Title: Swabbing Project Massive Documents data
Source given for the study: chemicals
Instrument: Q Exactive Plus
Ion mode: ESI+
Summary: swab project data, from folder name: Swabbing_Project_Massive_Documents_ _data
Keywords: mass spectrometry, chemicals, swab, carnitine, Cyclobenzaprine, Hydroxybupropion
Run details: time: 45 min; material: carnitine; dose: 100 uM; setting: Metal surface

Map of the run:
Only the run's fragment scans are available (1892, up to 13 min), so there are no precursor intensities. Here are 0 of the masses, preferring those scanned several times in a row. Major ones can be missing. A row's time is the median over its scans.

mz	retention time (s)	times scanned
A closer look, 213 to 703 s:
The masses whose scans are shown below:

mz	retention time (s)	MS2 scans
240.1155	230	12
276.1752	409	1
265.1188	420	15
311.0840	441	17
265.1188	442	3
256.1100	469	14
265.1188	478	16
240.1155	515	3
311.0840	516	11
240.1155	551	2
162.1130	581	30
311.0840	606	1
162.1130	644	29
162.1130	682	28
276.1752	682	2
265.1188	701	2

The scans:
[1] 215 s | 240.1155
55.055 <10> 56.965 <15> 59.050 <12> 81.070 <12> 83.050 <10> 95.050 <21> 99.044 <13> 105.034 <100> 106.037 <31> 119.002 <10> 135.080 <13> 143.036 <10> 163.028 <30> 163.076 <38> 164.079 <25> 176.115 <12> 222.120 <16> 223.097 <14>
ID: Ion formula probably C13H19ClNO+.
Assigned peaks: 55.055 C4H7+ (C9H12ClNO lost) | 59.050 C3H7O+ (C10H12ClN lost) | 81.070 C6H9+ (C7H10ClNO lost) | 83.050 C5H7O+ (C8H12ClN lost) | 95.050 C6H7O+ (C7H12ClN lost) | 105.034 C7H5O+ (C6H14ClN lost) | 135.080 C9H11O+ (C4H8ClN lost)
Possible structures for C13H18ClNO [M+H]+ (probability): N-(6-chlorohexyl)benzamide, O=C(NCCCCCCCl)c1ccccc1 27% | not listed 73%

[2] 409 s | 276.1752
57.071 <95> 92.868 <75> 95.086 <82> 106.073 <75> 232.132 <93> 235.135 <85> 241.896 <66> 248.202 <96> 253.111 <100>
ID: The ion is C20H22N+. This scan alone may not settle the call.

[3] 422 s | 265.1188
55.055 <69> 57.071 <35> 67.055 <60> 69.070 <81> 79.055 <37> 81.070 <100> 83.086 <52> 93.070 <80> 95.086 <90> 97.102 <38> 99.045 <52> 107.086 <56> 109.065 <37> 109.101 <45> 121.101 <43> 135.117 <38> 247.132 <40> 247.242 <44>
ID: The ion is C13H17N2O4+. This scan alone may not settle the call.
Assigned peaks: 55.055 C4H7+ | 57.071 C4H9+ | 67.055 C5H7+ (C8H10N2O4 lost) | 69.070 C5H9+ (C8H8N2O4 lost) | 79.055 C6H7+ (C7H10N2O4 lost) | 81.070 C6H9+ (C7H8N2O4 lost) | 83.086 C6H11+ (C7H6N2O4 lost) | 93.070 C7H9+ (C6H8N2O4 lost) | 95.086 C7H11+ (C6H6N2O4 lost) | 97.102 C7H13+ (C6H4N2O4 lost) | 99.045 C5H7O2+ (C8H10N2O2 lost) | 107.086 C8H11+ (C5H6N2O4 lost) | 109.065 C7H9O+ (C6H8N2O3 lost) | 109.101 C8H13+ (C5H4N2O4 lost) | 121.101 C9H13+ (C4H4N2O4 lost) | 135.117 C10H15+ (C3H2N2O4 lost)

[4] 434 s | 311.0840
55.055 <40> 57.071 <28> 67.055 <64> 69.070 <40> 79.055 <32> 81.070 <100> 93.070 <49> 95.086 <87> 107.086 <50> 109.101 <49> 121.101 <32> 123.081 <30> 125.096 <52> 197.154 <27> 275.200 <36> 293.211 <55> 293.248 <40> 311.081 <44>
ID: Small ions: 109.101 C8H13+, 107.086 C8H11+, 95.086 C7H11+, 93.070 C7H9+, 81.070 C6H9+, 79.055 C6H7+, 69.070 C5H9+, 67.055 C5H7+, 57.071 C4H9+, 55.055 C4H7+. Ranked ion formulas (unconfirmed): C18H16O3P+ 0.45; C19H16ClO2+ 0.12.

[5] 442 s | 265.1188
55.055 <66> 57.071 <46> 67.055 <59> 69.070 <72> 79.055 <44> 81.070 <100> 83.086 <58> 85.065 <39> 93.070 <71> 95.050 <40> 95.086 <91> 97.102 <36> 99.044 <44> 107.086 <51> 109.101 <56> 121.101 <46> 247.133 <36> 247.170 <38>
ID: The ion is C13H17N2O4+. This scan alone may not settle the call.
Assigned peaks: 55.055 C4H7+ | 57.071 C4H9+ | 67.055 C5H7+ (C8H10N2O4 lost) | 69.070 C5H9+ (C8H8N2O4 lost) | 79.055 C6H7+ (C7H10N2O4 lost) | 81.070 C6H9+ (C7H8N2O4 lost) | 83.086 C6H11+ (C7H6N2O4 lost) | 85.065 C5H9O+ (C8H8N2O3 lost) | 93.070 C7H9+ (C6H8N2O4 lost) | 95.050 C6H7O+ (C7H10N2O3 lost) | 95.086 C7H11+ (C6H6N2O4 lost) | 97.102 C7H13+ (C6H4N2O4 lost) | 99.044 C5H7O2+ (C8H10N2O2 lost) | 107.086 C8H11+ (C5H6N2O4 lost) | 109.101 C8H13+ (C5H4N2O4 lost) | 121.101 C9H13+ (C4H4N2O4 lost)

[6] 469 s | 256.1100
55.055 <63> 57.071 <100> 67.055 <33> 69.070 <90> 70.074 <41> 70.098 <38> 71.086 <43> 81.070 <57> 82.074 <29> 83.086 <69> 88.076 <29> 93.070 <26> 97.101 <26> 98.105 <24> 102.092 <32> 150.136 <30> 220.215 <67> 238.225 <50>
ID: Ion C13H19ClNO2+, likely [M+H]+ of C13H18ClNO2; structure open. This scan alone may not settle the call.
Assigned peaks: 55.055 C4H7+ | 57.071 C4H9+ (C9H10ClNO2 lost) | 67.055 C5H7+ (C8H12ClNO2 lost) | 69.070 C5H9+ (C8H10ClNO2 lost) | 71.086 C5H11+ (C8H8ClNO2 lost) | 81.070 C6H9+ (C7H10ClNO2 lost) | 83.086 C6H11+ (C7H8ClNO2 lost) | 88.076 C4H10NO+ (C9H9ClO lost) | 93.070 C7H9+ (C6H10ClNO2 lost) | 97.101 C7H13+ (C6H6ClNO2 lost) | 102.092 C5H12NO+ (C8H7ClO lost)

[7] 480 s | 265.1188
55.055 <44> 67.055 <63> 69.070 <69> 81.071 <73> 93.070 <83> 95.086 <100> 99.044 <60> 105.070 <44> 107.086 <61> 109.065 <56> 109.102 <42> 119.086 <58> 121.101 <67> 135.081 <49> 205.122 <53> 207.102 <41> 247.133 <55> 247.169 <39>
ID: [M+H]+ of C13H16N2O4, probably Phenylacetylglutamine, NC(=O)CCC(NC(=O)Cc1ccccc1)C(=O)O. This scan alone may not settle the call.
Assigned peaks: 55.055 C4H7+ | 67.055 C5H7+ (C8H10N2O4 lost) | 69.070 C5H9+ (C8H8N2O4 lost) | 81.071 C6H9+ (C7H8N2O4 lost) | 93.070 C7H9+ (piece *Cc1ccccc1) | 95.086 C7H11+ (C6H6N2O4 lost) | 99.044 C5H7O2+ (C8H10N2O2 lost) | 105.070 C8H9+ (C5H8N2O4 lost) | 107.086 C8H11+ (C5H6N2O4 lost) | 109.065 C7H9O+ (C6H8N2O3 lost) | 109.102 C8H13+ (C5H4N2O4 lost) | 119.086 C9H11+ (C4H6N2O4 lost) | 121.101 C9H13+ (C4H4N2O4 lost) | 135.081 C9H11O+ (C4H6N2O3 lost) | 207.102 C12H15O3+ (CH2N2O lost)
Possible structures for C13H16N2O4 [M+H]+ (probability): Phenylacetylglutamine, NC(=O)CCC(NC(=O)Cc1ccccc1)C(=O)O 75% | not listed 25%

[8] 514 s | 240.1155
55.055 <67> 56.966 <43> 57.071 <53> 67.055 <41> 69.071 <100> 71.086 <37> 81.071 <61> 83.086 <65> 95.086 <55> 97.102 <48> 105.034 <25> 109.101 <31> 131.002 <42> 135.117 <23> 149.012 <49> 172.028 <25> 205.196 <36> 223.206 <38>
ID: Ion formula probably C13H19ClNO+. This scan alone may not settle the call.
Assigned peaks: 55.055 C4H7+ (C9H12ClNO lost) | 57.071 C4H9+ (C9H10ClNO lost) | 67.055 C5H7+ (C8H12ClNO lost) | 69.071 C5H9+ (C8H10ClNO lost) | 71.086 C5H11+ (C8H8ClNO lost) | 81.071 C6H9+ (C7H10ClNO lost) | 83.086 C6H11+ (C7H8ClNO lost) | 95.086 C7H11+ (C6H8ClNO lost) | 97.102 C7H13+ (C6H6ClNO lost) | 105.034 C7H5O+ (C6H14ClN lost) | 109.101 C8H13+ (C5H6ClNO lost) | 135.117 C10H15+ (C3H4ClNO lost)

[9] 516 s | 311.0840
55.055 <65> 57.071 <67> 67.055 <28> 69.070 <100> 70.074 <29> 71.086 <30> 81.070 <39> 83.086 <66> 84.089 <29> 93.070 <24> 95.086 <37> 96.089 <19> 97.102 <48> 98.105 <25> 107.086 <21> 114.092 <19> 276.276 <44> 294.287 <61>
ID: Small ions: 107.086 C8H11+, 97.102 C7H13+, 95.086 C7H11+, 93.070 C7H9+, 83.086 C6H11+, 81.070 C6H9+, 71.086 C5H11+, 69.070 C5H9+, 67.055 C5H7+, 57.071 C4H9+, 55.055 C4H7+.

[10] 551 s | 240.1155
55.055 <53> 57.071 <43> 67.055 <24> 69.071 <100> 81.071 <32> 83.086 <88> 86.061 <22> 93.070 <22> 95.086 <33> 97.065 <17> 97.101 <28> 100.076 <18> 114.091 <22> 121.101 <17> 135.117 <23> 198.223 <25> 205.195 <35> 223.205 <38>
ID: Ion formula probably C13H19ClNO+.
Assigned peaks: 55.055 C4H7+ (C9H12ClNO lost) | 57.071 C4H9+ (C9H10ClNO lost) | 67.055 C5H7+ (C8H12ClNO lost) | 69.071 C5H9+ (C8H10ClNO lost) | 81.071 C6H9+ (C7H10ClNO lost) | 83.086 C6H11+ (C7H8ClNO lost) | 86.061 C4H8NO+ (C9H11Cl lost) | 93.070 C7H9+ (C6H10ClNO lost) | 95.086 C7H11+ (C6H8ClNO lost) | 97.065 C6H9O+ (C7H10ClN lost) | 97.101 C7H13+ (C6H6ClNO lost) | 100.076 C5H10NO+ (C8H9Cl lost) | 114.091 C6H12NO+ (C7H7Cl lost) | 121.101 C9H13+ (C4H6ClNO lost) | 135.117 C10H15+ (C3H4ClNO lost)

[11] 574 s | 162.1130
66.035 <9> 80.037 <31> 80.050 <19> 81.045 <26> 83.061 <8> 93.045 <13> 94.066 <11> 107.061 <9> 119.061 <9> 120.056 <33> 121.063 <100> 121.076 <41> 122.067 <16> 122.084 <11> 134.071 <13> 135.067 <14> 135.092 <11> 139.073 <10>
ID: The ion is C7H16NO3+. This scan alone may not settle the call. Much of the strong signal is not assigned to this ion.

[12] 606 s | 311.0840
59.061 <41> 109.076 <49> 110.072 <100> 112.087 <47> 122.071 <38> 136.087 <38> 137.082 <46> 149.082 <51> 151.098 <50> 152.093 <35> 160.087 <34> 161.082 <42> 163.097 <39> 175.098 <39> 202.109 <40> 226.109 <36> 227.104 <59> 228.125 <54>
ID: Small ions: 109.076 C6H9N2+, 59.061 C2H7N2+.

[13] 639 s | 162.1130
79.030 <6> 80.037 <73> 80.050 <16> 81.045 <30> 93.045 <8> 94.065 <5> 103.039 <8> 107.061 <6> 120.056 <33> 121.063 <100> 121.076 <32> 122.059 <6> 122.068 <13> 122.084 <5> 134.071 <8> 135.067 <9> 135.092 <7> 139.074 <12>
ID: The ion is C7H16NO3+. This scan alone may not settle the call. Much of the strong signal is not assigned to this ion.

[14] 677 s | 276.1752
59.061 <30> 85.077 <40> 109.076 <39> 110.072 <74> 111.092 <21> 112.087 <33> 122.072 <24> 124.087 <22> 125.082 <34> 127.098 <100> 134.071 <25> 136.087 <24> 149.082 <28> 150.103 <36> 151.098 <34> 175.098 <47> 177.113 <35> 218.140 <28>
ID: Small ions: 111.092 C6H11N2+, 85.077 C4H9N2+, 59.061 C2H7N2+.

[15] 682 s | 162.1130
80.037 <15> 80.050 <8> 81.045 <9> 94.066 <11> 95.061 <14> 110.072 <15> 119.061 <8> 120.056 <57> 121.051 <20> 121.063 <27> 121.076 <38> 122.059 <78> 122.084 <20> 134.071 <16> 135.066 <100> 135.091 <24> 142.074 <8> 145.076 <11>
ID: Ion formula probably C7H16NO3+. The call may need more than this one scan.

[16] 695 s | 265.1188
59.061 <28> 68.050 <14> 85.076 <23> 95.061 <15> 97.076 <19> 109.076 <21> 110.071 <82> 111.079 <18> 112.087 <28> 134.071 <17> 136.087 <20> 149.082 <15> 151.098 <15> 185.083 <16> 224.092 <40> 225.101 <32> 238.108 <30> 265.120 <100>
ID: Ion formula probably C13H17N2O4+. This scan alone may not settle the call.
Assigned peaks: 59.061 C2H7N2+ | 68.050 C4H6N+ (C9H11NO4 lost) | 85.076 C4H9N2+ (C9H8O4 lost) | 95.061 C5H7N2+ (C8H10O4 lost) | 97.076 C5H9N2+ (C8H8O4 lost) | 109.076 C6H9N2+ (C7H8O4 lost) | 185.083 C12H11NO+• | 224.092 C11H14NO4+ (C2H3N lost) | 225.101 C11H15NO4+• | 238.108 C12H16NO4+ (HCN lost) | 265.120 C13H17N2O4+ precursor

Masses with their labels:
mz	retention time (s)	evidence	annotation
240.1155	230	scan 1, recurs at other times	tentatively C13H19ClNO+ (perhaps background, or a peak's tail)
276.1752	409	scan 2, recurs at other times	probably C20H22N+ (perhaps background, or a peak's tail)
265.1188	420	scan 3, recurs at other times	probably C13H17N2O4+ (perhaps background, or a peak's tail)
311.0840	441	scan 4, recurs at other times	not assigned (perhaps background, or a peak's tail)
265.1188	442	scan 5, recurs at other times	probably C13H17N2O4+ (perhaps background, or a peak's tail)
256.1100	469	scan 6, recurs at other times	probably C13H18ClNO2 [M+H]+ (perhaps background, or a peak's tail)
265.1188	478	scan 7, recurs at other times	likely Phenylacetylglutamine, C13H16N2O4 [M+H]+ (perhaps background, or a peak's tail)
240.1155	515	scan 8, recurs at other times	tentatively C13H19ClNO+ (perhaps background, or a peak's tail)
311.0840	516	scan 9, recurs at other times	not assigned (perhaps background, or a peak's tail)
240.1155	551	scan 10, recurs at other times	tentatively C13H19ClNO+ (perhaps background, or a peak's tail)
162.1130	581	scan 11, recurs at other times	probably C7H16NO3+ (the spectrum may be mixed) (perhaps background, or a peak's tail)
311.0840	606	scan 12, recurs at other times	not assigned (perhaps background, or a peak's tail)
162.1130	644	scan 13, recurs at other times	probably C7H16NO3+ (the spectrum may be mixed) (perhaps background, or a peak's tail)
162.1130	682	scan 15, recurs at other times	tentatively C7H16NO3+ (perhaps background, or a peak's tail)
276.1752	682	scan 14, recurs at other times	not assigned (perhaps background, or a peak's tail)
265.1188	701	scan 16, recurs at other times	tentatively C13H17N2O4+ (perhaps background, or a peak's tail)